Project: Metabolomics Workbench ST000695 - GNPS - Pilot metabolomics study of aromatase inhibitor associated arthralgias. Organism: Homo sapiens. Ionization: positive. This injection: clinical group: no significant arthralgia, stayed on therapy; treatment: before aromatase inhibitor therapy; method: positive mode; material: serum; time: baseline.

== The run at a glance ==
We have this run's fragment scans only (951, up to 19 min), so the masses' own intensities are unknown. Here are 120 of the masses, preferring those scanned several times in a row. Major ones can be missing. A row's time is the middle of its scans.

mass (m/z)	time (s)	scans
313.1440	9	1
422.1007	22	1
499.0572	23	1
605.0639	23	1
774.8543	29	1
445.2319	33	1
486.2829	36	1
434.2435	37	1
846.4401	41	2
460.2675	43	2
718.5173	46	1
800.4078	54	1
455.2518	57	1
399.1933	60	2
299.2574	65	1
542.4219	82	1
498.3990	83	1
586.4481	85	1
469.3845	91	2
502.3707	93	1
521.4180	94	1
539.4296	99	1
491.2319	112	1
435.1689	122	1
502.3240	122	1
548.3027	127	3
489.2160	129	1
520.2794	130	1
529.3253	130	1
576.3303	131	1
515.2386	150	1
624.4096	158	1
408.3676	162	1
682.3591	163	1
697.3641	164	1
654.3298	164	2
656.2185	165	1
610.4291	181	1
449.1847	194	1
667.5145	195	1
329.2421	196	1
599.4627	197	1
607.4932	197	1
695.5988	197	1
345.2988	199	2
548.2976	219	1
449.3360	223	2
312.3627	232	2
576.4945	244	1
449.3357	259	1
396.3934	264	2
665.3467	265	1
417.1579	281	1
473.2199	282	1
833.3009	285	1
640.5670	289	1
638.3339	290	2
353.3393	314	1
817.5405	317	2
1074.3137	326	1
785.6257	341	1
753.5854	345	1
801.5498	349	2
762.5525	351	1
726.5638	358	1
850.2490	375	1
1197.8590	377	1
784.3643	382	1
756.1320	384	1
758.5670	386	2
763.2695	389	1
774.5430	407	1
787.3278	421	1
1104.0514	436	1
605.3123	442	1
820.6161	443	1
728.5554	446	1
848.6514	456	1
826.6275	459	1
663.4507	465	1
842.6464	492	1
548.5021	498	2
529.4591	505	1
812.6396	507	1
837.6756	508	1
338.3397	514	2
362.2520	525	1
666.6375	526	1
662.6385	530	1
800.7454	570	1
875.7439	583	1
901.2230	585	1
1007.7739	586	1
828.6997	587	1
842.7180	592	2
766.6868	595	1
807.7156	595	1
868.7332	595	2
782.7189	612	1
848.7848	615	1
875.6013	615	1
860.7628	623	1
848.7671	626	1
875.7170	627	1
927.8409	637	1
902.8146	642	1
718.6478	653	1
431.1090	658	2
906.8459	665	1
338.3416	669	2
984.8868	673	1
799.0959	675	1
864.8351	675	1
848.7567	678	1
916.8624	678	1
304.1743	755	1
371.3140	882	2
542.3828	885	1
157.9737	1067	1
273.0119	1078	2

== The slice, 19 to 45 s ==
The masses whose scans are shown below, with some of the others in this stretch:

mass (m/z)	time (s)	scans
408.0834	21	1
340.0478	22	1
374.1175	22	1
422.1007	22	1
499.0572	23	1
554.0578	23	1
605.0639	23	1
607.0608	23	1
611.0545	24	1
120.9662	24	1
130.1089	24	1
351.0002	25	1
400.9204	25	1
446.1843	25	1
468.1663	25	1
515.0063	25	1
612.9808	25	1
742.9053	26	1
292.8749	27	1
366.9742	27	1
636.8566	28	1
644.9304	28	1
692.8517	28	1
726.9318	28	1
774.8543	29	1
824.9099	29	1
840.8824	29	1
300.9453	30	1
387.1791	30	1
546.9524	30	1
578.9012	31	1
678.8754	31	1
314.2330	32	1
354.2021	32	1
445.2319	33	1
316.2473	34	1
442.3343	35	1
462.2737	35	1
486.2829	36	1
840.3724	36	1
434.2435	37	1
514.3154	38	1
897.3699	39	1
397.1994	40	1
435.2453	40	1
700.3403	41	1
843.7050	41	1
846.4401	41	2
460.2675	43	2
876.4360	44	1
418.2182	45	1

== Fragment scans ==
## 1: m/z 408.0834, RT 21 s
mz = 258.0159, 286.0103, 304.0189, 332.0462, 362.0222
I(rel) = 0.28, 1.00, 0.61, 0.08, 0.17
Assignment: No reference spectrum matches. Ranked ion formulas (unconfirmed): C17H18N3O7S+ 0.43.

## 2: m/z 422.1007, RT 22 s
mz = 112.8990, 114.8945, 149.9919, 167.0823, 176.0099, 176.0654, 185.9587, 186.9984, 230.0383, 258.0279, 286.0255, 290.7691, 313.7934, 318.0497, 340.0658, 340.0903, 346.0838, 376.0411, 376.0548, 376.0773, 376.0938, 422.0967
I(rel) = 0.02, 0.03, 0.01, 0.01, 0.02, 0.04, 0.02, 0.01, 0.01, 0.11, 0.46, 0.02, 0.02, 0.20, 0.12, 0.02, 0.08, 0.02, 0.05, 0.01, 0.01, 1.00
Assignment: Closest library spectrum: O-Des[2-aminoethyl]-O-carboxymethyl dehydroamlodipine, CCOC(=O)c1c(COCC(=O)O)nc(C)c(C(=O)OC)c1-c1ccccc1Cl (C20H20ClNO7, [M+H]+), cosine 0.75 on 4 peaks; too weak to name it. Formula: undetermined.

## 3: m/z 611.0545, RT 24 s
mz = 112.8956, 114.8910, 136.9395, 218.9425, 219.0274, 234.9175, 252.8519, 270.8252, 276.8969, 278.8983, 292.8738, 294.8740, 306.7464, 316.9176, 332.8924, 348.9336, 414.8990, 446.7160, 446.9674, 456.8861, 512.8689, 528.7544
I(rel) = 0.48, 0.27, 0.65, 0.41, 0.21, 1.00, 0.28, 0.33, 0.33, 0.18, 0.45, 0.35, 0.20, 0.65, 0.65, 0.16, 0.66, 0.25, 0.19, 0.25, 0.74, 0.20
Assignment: Likely inorganic or metal-containing ion.

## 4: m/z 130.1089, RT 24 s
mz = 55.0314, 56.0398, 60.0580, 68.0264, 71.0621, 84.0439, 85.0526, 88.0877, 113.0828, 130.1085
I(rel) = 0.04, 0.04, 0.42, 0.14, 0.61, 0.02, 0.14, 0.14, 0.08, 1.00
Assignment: Best ion formula, uncertain: C4H12N5+. A better scan would help confirm this. Much of the strong signal is not assigned to this ion.

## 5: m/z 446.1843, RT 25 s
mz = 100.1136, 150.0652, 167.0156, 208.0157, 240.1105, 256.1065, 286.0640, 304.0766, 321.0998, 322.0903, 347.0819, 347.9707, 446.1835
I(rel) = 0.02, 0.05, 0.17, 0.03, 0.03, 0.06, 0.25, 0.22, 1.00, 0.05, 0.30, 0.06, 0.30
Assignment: Ion C21H28N5O4S+, likely [M+H]+ of C21H27N5O4S; structure open. Likely class: Benzene and substituted derivatives.
Assigned peaks:
- 150.0652 = C7H8N3O+
- 167.0156 = C8H7O2S+
- 286.0640 = C14H12N3O2S+ (loss of C7H16N2O2)
- 321.0998 = C14H17N4O3S+ (loss of C7H11NO)
- 322.0903 = C19H16NO2S+
- 347.0819 = C15H15N4O4S+ (loss of C6H13N)
- 446.1835 = precursor

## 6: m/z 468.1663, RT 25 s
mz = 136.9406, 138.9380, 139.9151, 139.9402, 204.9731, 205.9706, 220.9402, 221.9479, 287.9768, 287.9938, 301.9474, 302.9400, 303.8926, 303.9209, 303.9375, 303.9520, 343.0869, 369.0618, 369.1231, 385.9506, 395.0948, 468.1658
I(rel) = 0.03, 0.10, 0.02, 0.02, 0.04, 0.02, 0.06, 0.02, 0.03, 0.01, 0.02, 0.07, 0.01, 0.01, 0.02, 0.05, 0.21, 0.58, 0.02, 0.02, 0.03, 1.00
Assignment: Comes out with scan 5, and the two masses fit one molecule, C21H27N5O4S, as [M+H]+ there and [M+Na]+ here. So this ion is probably C21H27N5NaO4S+.
Assigned peaks:
- 369.0618 = C15H14N4NaO4S+ (loss of C6H13N)
- 468.1658 = precursor

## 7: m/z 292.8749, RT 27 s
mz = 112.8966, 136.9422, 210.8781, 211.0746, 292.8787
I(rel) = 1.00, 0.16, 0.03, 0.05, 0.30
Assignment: Likely salt cluster ion: C2H6O6ClPNaK2+.

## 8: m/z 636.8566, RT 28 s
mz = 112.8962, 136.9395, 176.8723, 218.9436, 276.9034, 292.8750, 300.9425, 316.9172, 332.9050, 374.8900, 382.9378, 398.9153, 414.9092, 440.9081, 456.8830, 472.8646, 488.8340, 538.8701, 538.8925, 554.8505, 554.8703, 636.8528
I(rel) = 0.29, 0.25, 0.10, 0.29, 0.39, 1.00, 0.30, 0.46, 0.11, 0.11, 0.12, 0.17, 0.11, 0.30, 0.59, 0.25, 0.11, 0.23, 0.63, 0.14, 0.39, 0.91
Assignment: Likely inorganic or metal-containing ion. A better scan would help confirm this.

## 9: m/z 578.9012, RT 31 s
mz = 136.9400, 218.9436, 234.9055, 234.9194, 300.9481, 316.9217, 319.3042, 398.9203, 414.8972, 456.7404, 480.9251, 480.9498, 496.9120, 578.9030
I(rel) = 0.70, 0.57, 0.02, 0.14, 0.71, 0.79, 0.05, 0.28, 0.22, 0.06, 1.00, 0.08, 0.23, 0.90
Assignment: Likely inorganic or metal-containing ion.

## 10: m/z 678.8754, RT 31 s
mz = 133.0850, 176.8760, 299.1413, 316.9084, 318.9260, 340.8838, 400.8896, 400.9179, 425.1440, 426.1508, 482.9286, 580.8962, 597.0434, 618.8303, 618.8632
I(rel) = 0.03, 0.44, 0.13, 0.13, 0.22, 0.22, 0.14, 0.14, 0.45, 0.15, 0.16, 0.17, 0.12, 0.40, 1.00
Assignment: Likely inorganic or metal-containing ion. A better scan would help confirm this.

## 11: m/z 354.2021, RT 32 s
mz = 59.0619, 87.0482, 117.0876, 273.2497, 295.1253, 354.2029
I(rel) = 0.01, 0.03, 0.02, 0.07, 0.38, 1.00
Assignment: Best ion formula, uncertain: C17H33KNO4+. Another ion of the same compound would help confirm this.

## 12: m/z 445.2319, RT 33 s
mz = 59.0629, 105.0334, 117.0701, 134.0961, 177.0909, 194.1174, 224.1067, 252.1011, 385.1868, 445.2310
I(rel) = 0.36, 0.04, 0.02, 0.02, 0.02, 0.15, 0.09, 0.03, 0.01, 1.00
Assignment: The ion is C24H33N2O6+. Another ion of the same compound would help confirm this.

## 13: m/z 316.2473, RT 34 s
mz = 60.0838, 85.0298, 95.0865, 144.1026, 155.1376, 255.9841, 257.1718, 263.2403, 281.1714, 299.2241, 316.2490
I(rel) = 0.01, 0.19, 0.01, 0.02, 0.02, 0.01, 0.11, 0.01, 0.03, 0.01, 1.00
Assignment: The ion is C17H34NO4+. A better scan would help confirm this.

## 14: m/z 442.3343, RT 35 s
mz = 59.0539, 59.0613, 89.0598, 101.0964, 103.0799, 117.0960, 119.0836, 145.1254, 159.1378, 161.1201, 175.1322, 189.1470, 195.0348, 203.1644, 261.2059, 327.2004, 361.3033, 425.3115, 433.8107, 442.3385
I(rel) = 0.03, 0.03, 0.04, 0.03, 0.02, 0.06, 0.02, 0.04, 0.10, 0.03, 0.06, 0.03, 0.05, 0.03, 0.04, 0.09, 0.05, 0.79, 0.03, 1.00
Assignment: Ion C21H48NO8+, likely [M+NH4]+ of C21H44O8; structure open.
Possible structures for C21H44O8 [M+NH4]+ (probability):
- CCCCOCCOCCOCCOCCOCCOCCOCCOCCC (in silico) 0.16
- CCCCOCCOCCOCCOCCOCCOCCOCCOC(C)C 0.03
- not listed 0.81
Assigned peaks:
- 89.0598 = C4H9O2+
- 101.0964 = C6H13O+
- 159.1378 = C9H19O2+
- 175.1322 = C9H19O3+
- 203.1644 = C11H23O3+
- 327.2004 = C14H31O8+ (loss of C7H17N)
- 425.3115 = C21H45O8+ (loss of NH3)
- 442.3385 = precursor

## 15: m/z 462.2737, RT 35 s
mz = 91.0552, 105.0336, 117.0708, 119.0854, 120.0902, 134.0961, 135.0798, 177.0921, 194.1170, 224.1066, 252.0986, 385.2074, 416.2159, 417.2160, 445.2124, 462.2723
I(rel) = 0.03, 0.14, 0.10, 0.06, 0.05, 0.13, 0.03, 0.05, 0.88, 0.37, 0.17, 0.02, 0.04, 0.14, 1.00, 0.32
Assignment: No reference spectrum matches. Formula: undetermined. Small ions: 134.0961 C9H12N+, 119.0854 C9H11+, 117.0708 C9H9+.

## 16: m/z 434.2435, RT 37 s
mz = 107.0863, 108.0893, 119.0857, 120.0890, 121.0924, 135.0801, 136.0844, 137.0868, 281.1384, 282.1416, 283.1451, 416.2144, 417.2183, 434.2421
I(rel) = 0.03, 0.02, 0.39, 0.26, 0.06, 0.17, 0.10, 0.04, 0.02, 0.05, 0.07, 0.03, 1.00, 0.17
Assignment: Best ion formula, uncertain: C26H32N3O3+. A better scan would help confirm this.
Assigned peaks:
- 119.0857 = C9H11+
- 135.0801 = C9H11O+
- 283.1451 = C17H19N2O2+ (loss of C9H13NO)
- 417.2183 = C26H29N2O3+ (loss of NH3)
- 434.2421 = precursor

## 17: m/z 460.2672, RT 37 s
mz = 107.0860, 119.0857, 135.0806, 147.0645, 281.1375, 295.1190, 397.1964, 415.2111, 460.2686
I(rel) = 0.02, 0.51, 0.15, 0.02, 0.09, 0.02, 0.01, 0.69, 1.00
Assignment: Best ion formula, uncertain: C26H38NO6+.
Assigned peaks:
- 119.0857 = C9H11+
- 135.0806 = C9H11O+
- 281.1375 = C15H21O5+ (loss of C11H17NO)
- 415.2111 = C24H31O6+ (loss of C2H7N)
- 460.2686 = precursor

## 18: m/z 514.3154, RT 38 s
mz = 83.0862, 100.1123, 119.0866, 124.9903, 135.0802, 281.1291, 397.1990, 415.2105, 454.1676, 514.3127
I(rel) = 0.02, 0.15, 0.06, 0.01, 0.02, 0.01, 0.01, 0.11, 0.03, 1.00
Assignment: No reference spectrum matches. Ranked ion formulas (unconfirmed): C30H44NO6+ 0.41. Small ions: 119.0866 C9H11+, 100.1123 C6H14N+, 83.0862 C6H11+.

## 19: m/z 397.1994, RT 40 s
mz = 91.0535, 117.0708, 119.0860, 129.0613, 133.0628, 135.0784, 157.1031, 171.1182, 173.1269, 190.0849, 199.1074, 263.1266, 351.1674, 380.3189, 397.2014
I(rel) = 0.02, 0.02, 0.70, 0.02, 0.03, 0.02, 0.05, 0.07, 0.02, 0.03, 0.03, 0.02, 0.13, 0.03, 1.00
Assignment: The ion is C24H29O5+. A better scan would help confirm this.
Possible structures for C24H30O6 [M+H-H2O]+ (probability):
- Dimethyldibenzylidene sorbitol, Cc1ccc(C2OC3COC(c4ccc(C)c(C)c4)OC3C(C(O)CO)O2)cc1C 0.17
- Cc1ccc(C)c(C2OC3COC(c4cc(C)ccc4C)OC3C(C(O)CO)O2)c1 0.06
- not listed 0.77
Assigned peaks:
- 119.0860 = C9H11+
- 397.2014 = precursor

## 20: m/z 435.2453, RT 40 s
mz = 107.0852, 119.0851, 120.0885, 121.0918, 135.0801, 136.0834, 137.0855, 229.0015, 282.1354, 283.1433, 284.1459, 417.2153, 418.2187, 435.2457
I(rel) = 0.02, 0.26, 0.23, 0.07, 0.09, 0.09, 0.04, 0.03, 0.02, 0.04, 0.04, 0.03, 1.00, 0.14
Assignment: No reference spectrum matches. Ranked ion formulas (unconfirmed): C21H36N2NaO6+ 0.15. Small ions: 119.0851 C9H11+.

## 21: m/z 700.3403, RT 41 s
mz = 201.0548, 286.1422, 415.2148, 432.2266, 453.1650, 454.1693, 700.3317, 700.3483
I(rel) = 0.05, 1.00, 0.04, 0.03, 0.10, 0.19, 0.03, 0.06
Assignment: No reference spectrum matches. Ranked ion formulas (unconfirmed): C42H48F2NO6+ 0.80; C34H55NO12P+ 0.17. The first would be C42H47F2NO6 as [M+H]+. Assuming C42H48F2NO6+: fragment formulas: 454.1693 C25H25FNO6+, 453.1650 C30H23F2O2+.

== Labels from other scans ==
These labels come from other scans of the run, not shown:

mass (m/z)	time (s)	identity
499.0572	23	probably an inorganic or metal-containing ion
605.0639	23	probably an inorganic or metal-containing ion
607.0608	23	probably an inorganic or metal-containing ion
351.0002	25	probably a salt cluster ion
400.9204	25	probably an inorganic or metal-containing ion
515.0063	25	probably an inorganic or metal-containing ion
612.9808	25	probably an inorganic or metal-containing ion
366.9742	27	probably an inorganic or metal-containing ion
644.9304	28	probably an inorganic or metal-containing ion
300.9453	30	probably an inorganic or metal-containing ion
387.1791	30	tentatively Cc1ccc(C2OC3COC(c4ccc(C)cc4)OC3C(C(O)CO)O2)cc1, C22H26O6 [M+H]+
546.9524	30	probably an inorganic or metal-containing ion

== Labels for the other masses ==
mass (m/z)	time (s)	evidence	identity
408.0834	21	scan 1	not assigned
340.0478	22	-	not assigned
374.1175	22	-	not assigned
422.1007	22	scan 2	not assigned
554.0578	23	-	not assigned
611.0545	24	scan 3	probably an inorganic or metal-containing ion
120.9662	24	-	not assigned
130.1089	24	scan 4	tentatively C4H12N5+ (the spectrum may be mixed)
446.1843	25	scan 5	probably C21H27N5O4S [M+H]+
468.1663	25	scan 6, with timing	probably [M+Na]+ of the molecule that gives 446.1843 (C21H27N5O4S)
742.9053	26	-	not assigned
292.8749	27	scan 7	probably a salt cluster ion
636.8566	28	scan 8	probably an inorganic or metal-containing ion
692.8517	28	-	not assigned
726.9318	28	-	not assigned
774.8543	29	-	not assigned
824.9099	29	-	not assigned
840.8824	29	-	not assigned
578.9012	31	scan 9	probably an inorganic or metal-containing ion
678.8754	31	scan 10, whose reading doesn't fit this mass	not assigned
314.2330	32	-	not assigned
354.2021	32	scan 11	tentatively C17H33KNO4+
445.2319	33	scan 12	probably C24H33N2O6+
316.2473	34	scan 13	probably C17H34NO4+
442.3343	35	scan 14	probably C21H44O8 [M+NH4]+
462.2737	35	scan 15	not assigned
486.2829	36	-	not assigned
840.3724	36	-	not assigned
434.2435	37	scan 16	tentatively C26H32N3O3+
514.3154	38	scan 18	not assigned
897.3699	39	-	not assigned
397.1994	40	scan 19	probably C24H29O5+
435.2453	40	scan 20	not assigned
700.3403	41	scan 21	not assigned
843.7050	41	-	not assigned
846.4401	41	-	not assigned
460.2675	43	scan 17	tentatively C26H38NO6+
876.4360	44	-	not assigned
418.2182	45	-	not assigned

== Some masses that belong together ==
- At 25 s, 2 masses probably come from one molecule, C21H27N5O4S: 446.1843 [M+H]+ and 468.1663 [M+Na]+.